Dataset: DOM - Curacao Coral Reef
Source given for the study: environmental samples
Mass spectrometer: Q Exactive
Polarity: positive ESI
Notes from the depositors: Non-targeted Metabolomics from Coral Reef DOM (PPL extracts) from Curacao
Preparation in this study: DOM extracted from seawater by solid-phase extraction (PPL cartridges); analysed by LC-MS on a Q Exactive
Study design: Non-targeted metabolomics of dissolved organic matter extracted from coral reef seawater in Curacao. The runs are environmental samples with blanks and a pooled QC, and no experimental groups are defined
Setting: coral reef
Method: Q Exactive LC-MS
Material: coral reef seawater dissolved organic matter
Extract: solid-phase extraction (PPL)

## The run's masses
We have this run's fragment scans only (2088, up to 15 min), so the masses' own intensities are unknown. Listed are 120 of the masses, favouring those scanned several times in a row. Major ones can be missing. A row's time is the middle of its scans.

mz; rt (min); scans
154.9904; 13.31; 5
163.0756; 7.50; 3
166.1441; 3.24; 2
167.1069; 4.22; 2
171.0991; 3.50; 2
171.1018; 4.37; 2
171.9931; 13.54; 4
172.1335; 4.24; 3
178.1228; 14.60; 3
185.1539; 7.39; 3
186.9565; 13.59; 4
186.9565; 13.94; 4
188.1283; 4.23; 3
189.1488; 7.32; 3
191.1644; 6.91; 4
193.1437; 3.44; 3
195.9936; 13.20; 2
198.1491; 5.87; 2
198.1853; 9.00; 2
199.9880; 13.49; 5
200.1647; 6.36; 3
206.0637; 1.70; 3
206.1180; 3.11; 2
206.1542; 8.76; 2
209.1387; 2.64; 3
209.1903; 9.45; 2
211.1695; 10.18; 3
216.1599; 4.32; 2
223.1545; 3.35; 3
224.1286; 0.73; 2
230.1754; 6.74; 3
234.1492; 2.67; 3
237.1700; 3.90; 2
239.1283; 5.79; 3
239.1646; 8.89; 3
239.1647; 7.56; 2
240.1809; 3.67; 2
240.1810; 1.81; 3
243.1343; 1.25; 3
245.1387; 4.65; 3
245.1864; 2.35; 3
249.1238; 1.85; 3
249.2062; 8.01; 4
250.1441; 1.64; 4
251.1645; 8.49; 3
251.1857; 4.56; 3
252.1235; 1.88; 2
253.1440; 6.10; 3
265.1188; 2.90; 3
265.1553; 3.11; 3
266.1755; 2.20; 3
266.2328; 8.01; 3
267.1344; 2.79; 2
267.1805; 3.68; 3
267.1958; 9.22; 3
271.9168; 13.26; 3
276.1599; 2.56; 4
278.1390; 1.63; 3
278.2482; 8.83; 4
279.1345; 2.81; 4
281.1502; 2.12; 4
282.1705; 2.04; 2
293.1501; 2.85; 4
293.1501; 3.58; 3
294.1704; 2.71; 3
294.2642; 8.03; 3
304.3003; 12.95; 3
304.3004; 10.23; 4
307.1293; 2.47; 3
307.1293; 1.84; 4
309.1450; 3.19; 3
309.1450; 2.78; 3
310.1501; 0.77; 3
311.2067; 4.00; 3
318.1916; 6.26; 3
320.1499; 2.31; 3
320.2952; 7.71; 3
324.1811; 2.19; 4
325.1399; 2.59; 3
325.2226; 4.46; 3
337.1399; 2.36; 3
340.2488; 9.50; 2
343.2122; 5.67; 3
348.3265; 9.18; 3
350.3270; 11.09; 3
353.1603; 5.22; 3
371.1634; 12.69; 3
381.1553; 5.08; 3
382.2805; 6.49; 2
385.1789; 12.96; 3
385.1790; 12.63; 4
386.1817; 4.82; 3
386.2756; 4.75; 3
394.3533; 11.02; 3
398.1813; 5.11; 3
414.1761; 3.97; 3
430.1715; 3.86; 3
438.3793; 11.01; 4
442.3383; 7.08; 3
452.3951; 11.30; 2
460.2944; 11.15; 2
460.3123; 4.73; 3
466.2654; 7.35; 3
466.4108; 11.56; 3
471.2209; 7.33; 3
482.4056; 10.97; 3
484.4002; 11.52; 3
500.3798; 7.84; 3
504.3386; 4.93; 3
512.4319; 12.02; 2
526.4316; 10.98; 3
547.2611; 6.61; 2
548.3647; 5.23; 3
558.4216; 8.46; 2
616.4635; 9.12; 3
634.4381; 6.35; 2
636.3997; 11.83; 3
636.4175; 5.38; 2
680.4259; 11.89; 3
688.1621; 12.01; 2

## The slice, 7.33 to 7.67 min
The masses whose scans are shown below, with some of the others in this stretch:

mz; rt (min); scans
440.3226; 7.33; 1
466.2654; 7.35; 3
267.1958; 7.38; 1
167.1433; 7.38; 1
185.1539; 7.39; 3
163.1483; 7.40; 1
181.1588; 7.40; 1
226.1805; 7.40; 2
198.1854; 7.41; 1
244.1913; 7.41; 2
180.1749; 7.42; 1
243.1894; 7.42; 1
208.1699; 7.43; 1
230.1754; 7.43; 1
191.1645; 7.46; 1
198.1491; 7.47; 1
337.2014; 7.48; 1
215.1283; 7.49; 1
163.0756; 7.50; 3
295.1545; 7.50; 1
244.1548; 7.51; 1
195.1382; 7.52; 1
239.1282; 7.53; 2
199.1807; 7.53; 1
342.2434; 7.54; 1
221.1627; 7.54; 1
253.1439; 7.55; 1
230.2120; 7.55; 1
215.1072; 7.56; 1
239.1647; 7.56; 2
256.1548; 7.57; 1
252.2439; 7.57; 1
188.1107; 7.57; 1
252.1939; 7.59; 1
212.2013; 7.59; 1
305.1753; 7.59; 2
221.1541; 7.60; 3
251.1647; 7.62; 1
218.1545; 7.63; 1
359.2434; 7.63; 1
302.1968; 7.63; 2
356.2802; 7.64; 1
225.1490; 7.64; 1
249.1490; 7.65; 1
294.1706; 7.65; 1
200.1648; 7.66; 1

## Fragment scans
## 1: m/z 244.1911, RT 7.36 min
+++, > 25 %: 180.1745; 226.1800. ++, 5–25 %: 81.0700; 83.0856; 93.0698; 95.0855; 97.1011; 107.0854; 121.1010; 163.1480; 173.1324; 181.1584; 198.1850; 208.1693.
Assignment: C13H26NO3+; most likely C13H25NO3 as [M+H]+. No structure assigned. Class: Fatty Acyls.
Peak assignments: 81.0700 = C6H9+; 83.0856 = C6H11+; 93.0698 = C7H9+; 95.0855 = C7H11+; 97.1011 = C7H13+; 107.0854 = C8H11+; 121.1010 = C9H13+; 163.1480 = C12H19+; 173.1324 = C13H17+; 180.1745 = C12H22N+ (CH2O2 + H2O lost); 181.1584 = C12H21O+ (CH5NO2 lost); 198.1850 = C12H24NO+ (CH2O2 lost); 208.1693 = C13H22NO+ (2 H2O lost); 226.1800 = C13H24NO2+ (H2O lost)
Candidates for C13H25NO3 [M+H]+, with the chance of each: 13-amino-13-oxotridecanoic acid, NC(=O)CCCCCCCCCCCC(=O)O (in silico) 21%; not listed 79%

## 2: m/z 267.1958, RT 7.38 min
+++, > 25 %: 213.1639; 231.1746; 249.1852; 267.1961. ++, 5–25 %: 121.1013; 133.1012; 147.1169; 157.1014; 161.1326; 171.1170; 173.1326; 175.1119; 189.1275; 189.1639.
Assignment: C16H27O3+; most likely C16H26O3 as [M+H]+. No structure assigned.
Peak assignments: 121.1013 = C9H13+; 133.1012 = C10H13+; 147.1169 = C11H15+; 161.1326 = C12H17+; 171.1170 = C13H15+; 173.1326 = C13H17+; 189.1275 = C13H17O+; 189.1639 = C14H21+ (C2H6O3 lost); 213.1639 = C16H21+ (3 H2O lost); 231.1746 = C16H23O+ (2 H2O lost); 249.1852 = C16H25O2+ (H2O lost); 267.1961 = C16H27O3+ (precursor)

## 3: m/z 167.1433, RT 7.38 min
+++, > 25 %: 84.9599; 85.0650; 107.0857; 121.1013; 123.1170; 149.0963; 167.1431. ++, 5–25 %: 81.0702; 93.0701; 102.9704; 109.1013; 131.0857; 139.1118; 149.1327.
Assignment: The ion is C11H19O+.
Peak assignments: 81.0702 = C6H9+ (C5H10O lost); 85.0650 = C5H9O+ (C6H10 lost); 93.0701 = C7H9+ (C4H10O lost); 107.0857 = C8H11+ (C3H8O lost); 109.1013 = C8H13+ (C3H6O lost); 121.1013 = C9H13+ (C2H6O lost); 123.1170 = C9H15+ (C2H4O lost); 139.1118 = C9H15O+ (C2H4 lost); 149.1327 = C11H17+ (H2O lost); 167.1431 = C11H19O+ (precursor)
Candidates for C11H18O [M+H]+, with the chance of each: 2,6,6-Trimethyl-1-cyclohexene-1-acetaldehyde, CC1=C(CC=O)C(C)(C)CCC1 24%; not listed 76%

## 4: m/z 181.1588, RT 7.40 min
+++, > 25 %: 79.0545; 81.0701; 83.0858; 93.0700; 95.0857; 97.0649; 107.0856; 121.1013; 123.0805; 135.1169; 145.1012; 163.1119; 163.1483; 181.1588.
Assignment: The ion is C12H21O+.
Peak assignments: 79.0545 = C6H7+; 81.0701 = C6H9+; 83.0858 = C6H11+ (C6H10O lost); 93.0700 = C7H9+ (C5H12O lost); 95.0857 = C7H11+ (C5H10O lost); 97.0649 = C6H9O+ (C6H12 lost); 107.0856 = C8H11+ (C4H10O lost); 121.1013 = C9H13+ (C3H8O lost); 123.0805 = C8H11O+ (C4H10 lost); 135.1169 = C10H15+ (C2H6O lost); 163.1483 = C12H19+ (H2O lost); 181.1588 = C12H21O+ (precursor)

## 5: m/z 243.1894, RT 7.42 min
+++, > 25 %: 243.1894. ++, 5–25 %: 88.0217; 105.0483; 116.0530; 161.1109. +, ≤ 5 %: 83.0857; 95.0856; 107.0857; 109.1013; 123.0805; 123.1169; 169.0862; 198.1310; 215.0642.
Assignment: Losses from the precursor: C2H7N to 198.1310. Formula candidates: C13H27N2S+, score 0.68. Top candidate: [M+H]+ of C13H26N2S. Assuming C13H27N2S+: peaks explained: 198.1310 C11H20NS+, 161.1109 C7H17N2S+, 123.1169 C9H15+, 116.0530 C5H10NS+, 109.1013 C8H13+, 107.0857 C8H11+, 105.0483 C3H9N2S+, 95.0856 C7H11+, 88.0217 C3H6NS+, 83.0857 C6H11+.

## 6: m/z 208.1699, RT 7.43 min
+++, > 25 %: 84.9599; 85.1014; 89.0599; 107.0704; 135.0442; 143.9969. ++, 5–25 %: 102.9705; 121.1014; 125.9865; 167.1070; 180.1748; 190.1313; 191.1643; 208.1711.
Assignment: Ion formula probably C13H22NO+. Some main peaks are unassigned, so the spectrum may be mixed.

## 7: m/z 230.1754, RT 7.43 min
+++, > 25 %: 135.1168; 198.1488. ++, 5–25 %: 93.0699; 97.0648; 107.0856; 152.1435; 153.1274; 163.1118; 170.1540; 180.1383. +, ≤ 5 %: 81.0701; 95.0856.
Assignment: C12H24NO3+; most likely C12H23NO3 as [M+H]+. No structure assigned. Class: Fatty Acyls.
Peak assignments: 81.0701 = C6H9+; 93.0699 = C7H9+; 95.0856 = C7H11+; 97.0648 = C6H9O+; 107.0856 = C8H11+; 135.1168 = C10H15+; 152.1435 = C10H18N+ (C2H6O3 lost); 153.1274 = C10H17O+ (C2H7NO2 lost); 163.1118 = C11H15O+; 170.1540 = C10H20NO+ (C2H4O2 lost); 180.1383 = C11H18NO+; 198.1488 = C11H20NO2+ (CH4O lost)

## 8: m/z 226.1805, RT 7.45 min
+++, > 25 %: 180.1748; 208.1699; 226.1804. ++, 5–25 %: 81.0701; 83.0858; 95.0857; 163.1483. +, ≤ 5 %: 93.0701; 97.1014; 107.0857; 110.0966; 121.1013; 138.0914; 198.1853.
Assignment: Comes out with scan 1, and together they fit one molecule, C13H25NO3, as [M+H]+ there and [M+H-H2O]+ here. So this ion is probably C13H24NO2+.
Peak assignments: 81.0701 = C6H9+; 83.0858 = C6H11+; 93.0701 = C7H9+; 95.0857 = C7H11+; 97.1014 = C7H13+; 107.0857 = C8H11+; 110.0966 = C7H12N+; 121.1013 = C9H13+; 138.0914 = C8H12NO+ (C5H12O lost); 163.1483 = C12H19+ (CH5NO2 lost); 180.1748 = C12H22N+ (CH2O2 lost); 198.1853 = C12H24NO+ (CO lost); 208.1699 = C13H22NO+ (H2O lost); 226.1804 = C13H24NO2+ (precursor)

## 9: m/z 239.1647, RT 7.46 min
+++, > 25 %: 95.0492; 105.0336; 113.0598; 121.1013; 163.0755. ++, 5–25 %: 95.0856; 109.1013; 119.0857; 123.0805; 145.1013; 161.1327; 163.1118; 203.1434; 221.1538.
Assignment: C14H23O3+; most likely C14H22O3 as [M+H]+. No structure assigned.
Peak assignments: 95.0492 = C6H7O+; 95.0856 = C7H11+; 105.0336 = C7H5O+; 109.1013 = C8H13+; 113.0598 = C6H9O2+; 119.0857 = C9H11+; 121.1013 = C9H13+; 123.0805 = C8H11O+; 145.1013 = C11H13+; 161.1327 = C12H17+ (C2H6O3 lost); 163.1118 = C11H15O+ (C3H8O2 lost); 203.1434 = C14H19O+ (2 H2O lost); 221.1538 = C14H21O2+ (H2O lost)

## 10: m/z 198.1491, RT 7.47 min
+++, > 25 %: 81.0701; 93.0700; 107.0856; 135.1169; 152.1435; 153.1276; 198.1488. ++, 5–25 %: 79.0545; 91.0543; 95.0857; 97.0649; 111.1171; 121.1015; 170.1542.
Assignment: The ion is C11H20NO2+.
Peak assignments: 79.0545 = C6H7+; 81.0701 = C6H9+; 91.0543 = C7H7+; 93.0700 = C7H9+; 95.0857 = C7H11+; 97.0649 = C6H9O+; 107.0856 = C8H11+ (C3H9NO2 lost); 111.1171 = C8H15+ (C3H5NO2 lost); 121.1015 = C9H13+ (C2H7NO2 lost); 135.1169 = C10H15+ (CH5NO2 lost); 152.1435 = C10H18N+ (CH2O2 lost); 153.1276 = C10H17O+ (CH3NO lost); 170.1542 = C10H20NO+ (CO lost); 198.1488 = C11H20NO2+ (precursor)

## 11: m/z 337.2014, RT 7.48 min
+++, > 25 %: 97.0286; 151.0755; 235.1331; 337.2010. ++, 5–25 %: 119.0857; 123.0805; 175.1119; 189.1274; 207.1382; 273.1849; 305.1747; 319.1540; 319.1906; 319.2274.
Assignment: The ion is C19H29O5+.
Peak assignments: 97.0286 = C5H5O2+; 119.0857 = C9H11+; 123.0805 = C8H11O+; 151.0755 = C9H11O2+; 175.1119 = C12H15O+; 189.1274 = C13H17O+; 207.1382 = C13H19O2+; 235.1331 = C14H19O3+; 273.1849 = C18H25O2+ (CH2O2 + H2O lost); 305.1747 = C18H25O4+ (CH4O lost); 319.1906 = C19H27O4+ (H2O lost); 337.2010 = C19H29O5+ (precursor)

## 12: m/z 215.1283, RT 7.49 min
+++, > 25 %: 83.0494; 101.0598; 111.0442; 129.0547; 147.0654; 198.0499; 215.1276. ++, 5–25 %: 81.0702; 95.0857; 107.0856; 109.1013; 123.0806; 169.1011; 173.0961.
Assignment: C11H19O4+; most likely C11H18O4 as [M+H]+. No structure assigned.
Peak assignments: 81.0702 = C6H9+; 83.0494 = C5H7O+; 95.0857 = C7H11+; 101.0598 = C5H9O2+; 107.0856 = C8H11+; 109.1013 = C8H13+; 111.0442 = C6H7O2+; 123.0806 = C8H11O+ (C3H8O3 lost); 129.0547 = C6H9O3+ (C5H10O lost); 147.0654 = C6H11O4+ (C5H8 lost); 215.1276 = C11H19O4+ (precursor)

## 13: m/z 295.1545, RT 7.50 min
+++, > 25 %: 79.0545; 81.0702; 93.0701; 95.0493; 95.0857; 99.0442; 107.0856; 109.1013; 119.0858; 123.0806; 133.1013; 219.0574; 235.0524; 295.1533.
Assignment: C16H23O5+; most likely C16H22O5 as [M+H]+. No structure assigned.
Peak assignments: 79.0545 = C6H7+; 81.0702 = C6H9+; 93.0701 = C7H9+; 95.0493 = C6H7O+; 95.0857 = C7H11+; 99.0442 = C5H7O2+; 107.0856 = C8H11+; 109.1013 = C8H13+; 119.0858 = C9H11+; 123.0806 = C8H11O+; 133.1013 = C10H13+; 295.1533 = C16H23O5+ (precursor)

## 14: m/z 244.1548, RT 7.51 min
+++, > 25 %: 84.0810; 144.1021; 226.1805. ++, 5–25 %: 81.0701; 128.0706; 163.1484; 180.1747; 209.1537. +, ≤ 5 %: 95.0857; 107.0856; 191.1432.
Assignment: The ion is C12H22NO4+.
Peak assignments: 81.0701 = C6H9+; 84.0810 = C5H10N+; 95.0857 = C7H11+; 107.0856 = C8H11+; 128.0706 = C6H10NO2+; 144.1021 = C7H14NO2+

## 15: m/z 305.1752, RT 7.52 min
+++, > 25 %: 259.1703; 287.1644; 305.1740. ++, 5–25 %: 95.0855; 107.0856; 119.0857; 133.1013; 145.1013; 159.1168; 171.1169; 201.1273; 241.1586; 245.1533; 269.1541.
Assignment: The ion is C18H25O4+.
Peak assignments: 95.0855 = C7H11+; 107.0856 = C8H11+; 119.0857 = C9H11+; 133.1013 = C10H13+; 145.1013 = C11H13+; 159.1168 = C12H15+; 171.1169 = C13H15+; 201.1273 = C14H17O+; 241.1586 = C17H21O+ (CH2O2 + H2O lost); 245.1533 = C16H21O2+ (C2H4O2 lost); 259.1703 = C17H23O2+ (CH2O2 lost); 269.1541 = C18H21O2+ (2 H2O lost); 287.1644 = C18H23O3+ (H2O lost); 305.1740 = C18H25O4+ (precursor)

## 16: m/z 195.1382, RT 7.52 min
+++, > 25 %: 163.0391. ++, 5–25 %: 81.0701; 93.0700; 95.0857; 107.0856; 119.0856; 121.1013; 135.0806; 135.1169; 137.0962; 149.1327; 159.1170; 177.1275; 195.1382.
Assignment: The ion is C12H19O2+.
Peak assignments: 81.0701 = C6H9+; 93.0700 = C7H9+; 95.0857 = C7H11+; 107.0856 = C8H11+ (C4H8O2 lost); 119.0856 = C9H11+ (C3H8O2 lost); 121.1013 = C9H13+ (C3H6O2 lost); 135.0806 = C9H11O+ (C3H8O lost); 135.1169 = C10H15+ (C2H4O2 lost); 137.0962 = C9H13O+ (C3H6O lost); 149.1327 = C11H17+ (CH2O2 lost); 159.1170 = C12H15+ (2 H2O lost); 177.1275 = C12H17O+ (H2O lost); 195.1382 = C12H19O2+ (precursor)

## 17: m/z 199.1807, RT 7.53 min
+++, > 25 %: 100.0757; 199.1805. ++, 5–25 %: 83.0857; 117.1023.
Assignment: C11H23N2O+; most likely C11H22N2O as [M+H]+. No structure assigned.
Peak assignments: 83.0857 = C6H11+; 100.0757 = C5H10NO+ (C6H13N lost); 117.1023 = C5H13N2O+ (C6H10 lost); 199.1805 = C11H23N2O+ (precursor)
Candidates for C11H22N2O [M+H]+, with the chance of each: O=CNCCCCNC1CCCCC1 (in silico) 10%; 3-cyclohexyl-1,1-diethylurea, CCN(CC)C(=O)NC1CCCCC1 10%; N-[3-(cyclohexylamino)propyl]acetamide, CC(=O)NCCCNC1CCCCC1 (in silico) 4%; not listed 76%

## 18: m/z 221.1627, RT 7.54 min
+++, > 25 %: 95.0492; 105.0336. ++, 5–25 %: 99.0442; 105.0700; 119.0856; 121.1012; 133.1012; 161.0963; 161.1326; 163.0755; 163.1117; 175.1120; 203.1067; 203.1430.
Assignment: Comes out with scan 17, and the two masses fit one molecule, C11H22N2O, as [M+H]+ there and [M+Na]+ here. The ion is then C11H22N2NaO+.
Peak assignments: 95.0492 = C6H7O+; 105.0700 = C8H9+; 119.0856 = C9H11+; 121.1012 = C9H13+; 133.1012 = C10H13+

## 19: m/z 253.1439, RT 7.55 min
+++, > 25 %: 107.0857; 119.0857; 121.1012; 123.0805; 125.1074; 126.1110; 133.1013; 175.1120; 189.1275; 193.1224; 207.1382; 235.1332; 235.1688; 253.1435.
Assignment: C14H21O4+; most likely C14H20O4 as [M+H]+. No structure assigned.
Peak assignments: 107.0857 = C8H11+; 119.0857 = C9H11+; 121.1012 = C9H13+; 123.0805 = C8H11O+; 133.1013 = C10H13+; 175.1120 = C12H15O+ (C2H6O3 lost); 189.1275 = C13H17O+ (CH2O2 + H2O lost); 193.1224 = C12H17O2+ (C2H4O2 lost); 207.1382 = C13H19O2+ (CH2O2 lost); 235.1332 = C14H19O3+ (H2O lost); 253.1435 = C14H21O4+ (precursor)
Candidates for C14H20O4 [M+H]+, with the chance of each: CC(C)=CCCC1=CCC(C(=O)O)C(C(=O)O)C1 6%; CC1CCC2CC(=O)OC3OC4(C)CCC1C23O4 5%; Talaperoxide d, CC1(C)CCC(=O)C2(C)OOC3CC12CCC3=O 4%; not listed 85%

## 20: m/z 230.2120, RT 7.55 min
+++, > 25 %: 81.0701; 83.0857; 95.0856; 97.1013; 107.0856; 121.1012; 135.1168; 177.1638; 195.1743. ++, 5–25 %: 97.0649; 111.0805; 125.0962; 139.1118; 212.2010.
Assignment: The ion is C13H28NO2+. Class: Fatty Acyls.
Peak assignments: 81.0701 = C6H9+; 83.0857 = C6H11+; 95.0856 = C7H11+; 97.0649 = C6H9O+; 97.1013 = C7H13+; 107.0856 = C8H11+; 111.0805 = C7H11O+; 121.1012 = C9H13+; 125.0962 = C8H13O+; 135.1168 = C10H15+; 177.1638 = C13H21+ (2 H2O + NH3 lost); 195.1743 = C13H23O+ (H2O + NH3 lost); 212.2010 = C13H26NO+ (H2O lost)

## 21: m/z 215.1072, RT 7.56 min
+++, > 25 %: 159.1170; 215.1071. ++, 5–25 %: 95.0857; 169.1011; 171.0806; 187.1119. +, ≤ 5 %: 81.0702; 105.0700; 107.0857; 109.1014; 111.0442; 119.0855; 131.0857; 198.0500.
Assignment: The ion is C14H15O2+.
Peak assignments: 81.0702 = C6H9+; 95.0857 = C7H11+; 105.0700 = C8H9+; 107.0857 = C8H11+; 111.0442 = C6H7O2+; 119.0855 = C9H11+ (C5H4O2 lost); 131.0857 = C10H11+ (C4H4O2 lost); 159.1170 = C12H15+ (C2O2 lost); 169.1011 = C13H13+ (CH2O2 lost); 171.0806 = C12H11O+ (C2H4O lost); 187.1119 = C13H15O+ (CO lost); 215.1071 = C14H15O2+ (precursor)

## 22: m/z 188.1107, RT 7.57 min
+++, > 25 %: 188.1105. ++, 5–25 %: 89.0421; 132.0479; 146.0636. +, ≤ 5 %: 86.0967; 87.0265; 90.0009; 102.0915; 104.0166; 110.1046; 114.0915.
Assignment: The ion is C9H18NOS+.
Peak assignments: 86.0967 = C5H12N+; 87.0265 = C4H7S+; 89.0421 = C4H9S+ (C5H9NO lost); 90.0009 = C2H4NOS+ (C7H14 lost); 102.0915 = C5H12NO+ (C4H6S lost); 104.0166 = C3H6NOS+ (C6H12 lost); 114.0915 = C6H12NO+ (C3H6S lost); 132.0479 = C5H10NOS+ (C4H8 lost); 146.0636 = C6H12NOS+ (C3H6 lost); 188.1105 = C9H18NOS+ (precursor)

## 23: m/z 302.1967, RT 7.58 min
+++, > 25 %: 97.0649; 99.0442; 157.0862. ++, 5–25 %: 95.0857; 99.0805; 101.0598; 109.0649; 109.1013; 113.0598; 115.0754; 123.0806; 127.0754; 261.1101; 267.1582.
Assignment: The ion is C15H28NO5+.
Peak assignments: 95.0857 = C7H11+; 97.0649 = C6H9O+; 99.0442 = C5H7O2+; 99.0805 = C6H11O+; 101.0598 = C5H9O2+; 109.0649 = C7H9O+; 109.1013 = C8H13+; 113.0598 = C6H9O2+; 115.0754 = C6H11O2+; 123.0806 = C8H11O+; 127.0754 = C7H11O2+; 157.0862 = C8H13O3+

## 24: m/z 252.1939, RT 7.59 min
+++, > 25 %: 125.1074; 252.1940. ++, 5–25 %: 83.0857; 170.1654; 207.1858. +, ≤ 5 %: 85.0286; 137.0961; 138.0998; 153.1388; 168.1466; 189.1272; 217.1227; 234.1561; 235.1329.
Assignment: The ion is C13H27NNaO2+. Another ion of the same compound would help confirm this.

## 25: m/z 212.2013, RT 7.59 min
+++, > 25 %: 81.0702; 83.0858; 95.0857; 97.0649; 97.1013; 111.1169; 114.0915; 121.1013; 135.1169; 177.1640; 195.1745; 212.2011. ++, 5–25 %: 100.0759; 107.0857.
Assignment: The ion is C13H26NO+.
Peak assignments: 81.0702 = C6H9+; 83.0858 = C6H11+; 95.0857 = C7H11+; 97.0649 = C6H9O+; 97.1013 = C7H13+; 100.0759 = C5H10NO+; 107.0857 = C8H11+; 111.1169 = C8H15+; 114.0915 = C6H12NO+ (C7H14 lost); 135.1169 = C10H15+; 177.1640 = C13H21+ (H2O + NH3 lost); 195.1745 = C13H23O+ (NH3 lost); 212.2011 = C13H26NO+ (precursor)

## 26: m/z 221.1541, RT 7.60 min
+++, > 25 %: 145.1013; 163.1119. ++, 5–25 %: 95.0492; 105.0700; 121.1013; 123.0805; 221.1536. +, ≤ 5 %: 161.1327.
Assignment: The ion is C14H21O2+.
Peak assignments: 95.0492 = C6H7O+; 105.0700 = C8H9+; 121.1013 = C9H13+; 123.0805 = C8H11O+ (C6H10O lost); 145.1013 = C11H13+ (C3H8O2 lost); 161.1327 = C12H17+ (C2H4O2 lost); 163.1119 = C11H15O+ (C3H6O lost); 221.1536 = C14H21O2+ (precursor)

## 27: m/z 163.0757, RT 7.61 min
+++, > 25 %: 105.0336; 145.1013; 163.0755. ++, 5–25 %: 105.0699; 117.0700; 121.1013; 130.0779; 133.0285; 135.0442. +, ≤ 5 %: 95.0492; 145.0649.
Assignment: The ion is C10H11O2+.
Peak assignments: 95.0492 = C6H7O+ (C4H4O lost); 105.0336 = C7H5O+ (C3H6O lost); 105.0699 = C8H9+ (C2H2O2 lost); 117.0700 = C9H9+ (CH2O2 lost); 133.0285 = C8H5O2+ (C2H6 lost); 135.0442 = C8H7O2+ (C2H4 lost); 145.0649 = C10H9O+ (H2O lost); 163.0755 = C10H11O2+ (precursor)
Candidates for C10H10O2 [M+H]+, with the chance of each: Allyl benzoate, C=CCOC(=O)c1ccccc1 17%; Benzoylacetone, CC(=O)CC(=O)c1ccccc1 10%; cyclopropyl benzoate, O=C(OC1CC1)c1ccccc1 6%; not listed 67%

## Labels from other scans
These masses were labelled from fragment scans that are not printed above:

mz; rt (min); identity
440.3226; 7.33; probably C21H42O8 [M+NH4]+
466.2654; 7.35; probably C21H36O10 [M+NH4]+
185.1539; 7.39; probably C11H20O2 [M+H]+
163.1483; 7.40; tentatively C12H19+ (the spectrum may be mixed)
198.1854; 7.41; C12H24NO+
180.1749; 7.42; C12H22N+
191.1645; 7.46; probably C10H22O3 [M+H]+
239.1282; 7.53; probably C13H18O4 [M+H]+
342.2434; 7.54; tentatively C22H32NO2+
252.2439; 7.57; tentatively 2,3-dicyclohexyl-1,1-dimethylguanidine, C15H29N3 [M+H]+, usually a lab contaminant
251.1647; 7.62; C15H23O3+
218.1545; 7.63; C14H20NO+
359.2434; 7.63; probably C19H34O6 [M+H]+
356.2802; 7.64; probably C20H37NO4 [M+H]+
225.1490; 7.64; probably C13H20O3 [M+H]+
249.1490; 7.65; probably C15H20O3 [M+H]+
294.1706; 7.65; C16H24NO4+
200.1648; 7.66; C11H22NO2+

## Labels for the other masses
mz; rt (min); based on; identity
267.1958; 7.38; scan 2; probably C16H26O3 [M+H]+
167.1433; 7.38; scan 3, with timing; probably [M+H-H2O]+ of the molecule that gives 185.1539 (C11H20O2)
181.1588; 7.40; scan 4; C12H21O+
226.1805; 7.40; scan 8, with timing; probably [M+H-H2O]+ of the molecule that gives 244.1913 (C13H25NO3)
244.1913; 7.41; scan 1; probably C13H25NO3 [M+H]+
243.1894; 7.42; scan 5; unknown
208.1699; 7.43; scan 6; tentatively C13H22NO+ (the spectrum may be mixed)
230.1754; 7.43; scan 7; probably C12H23NO3 [M+H]+
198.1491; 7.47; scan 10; C11H20NO2+
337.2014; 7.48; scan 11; C19H29O5+
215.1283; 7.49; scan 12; probably C11H18O4 [M+H]+
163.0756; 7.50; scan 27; C10H11O2+
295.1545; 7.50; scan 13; probably C16H22O5 [M+H]+
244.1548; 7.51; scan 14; C12H22NO4+
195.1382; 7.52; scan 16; C12H19O2+
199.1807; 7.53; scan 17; probably C11H22N2O [M+H]+
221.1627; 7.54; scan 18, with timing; probably [M+Na]+ of the molecule that gives 199.1807 (C11H22N2O)
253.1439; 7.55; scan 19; probably C14H20O4 [M+H]+
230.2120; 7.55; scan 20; C13H28NO2+
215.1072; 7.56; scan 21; C14H15O2+
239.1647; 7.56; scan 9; probably C14H22O3 [M+H]+
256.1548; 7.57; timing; probably [M+NH4]+ of the molecule that gives 239.1282 (C13H18O4)
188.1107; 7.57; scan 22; C9H18NOS+
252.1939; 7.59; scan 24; probably C13H27NNaO2+
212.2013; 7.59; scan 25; C13H26NO+
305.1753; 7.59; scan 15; C18H25O4+
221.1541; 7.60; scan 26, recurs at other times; C14H21O2+ (perhaps background, or a peak's tail)
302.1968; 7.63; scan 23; C15H28NO5+

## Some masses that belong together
- At 7.39 min, 2 masses probably come from one molecule, C11H20O2: 185.1539 [M+H]+ and 167.1433 [M+H-H2O]+.
- At 7.41 min, 2 masses probably come from one molecule, C13H25NO3: 244.1913 [M+H]+ and 226.1805 [M+H-H2O]+.
- At 7.53 min, 2 masses probably come from one molecule, C13H18O4: 239.1282 [M+H]+ and 256.1548 [M+NH4]+.
- At 7.53 min, 2 masses probably come from one molecule, C11H22N2O: 199.1807 [M+H]+ and 221.1627 [M+Na]+.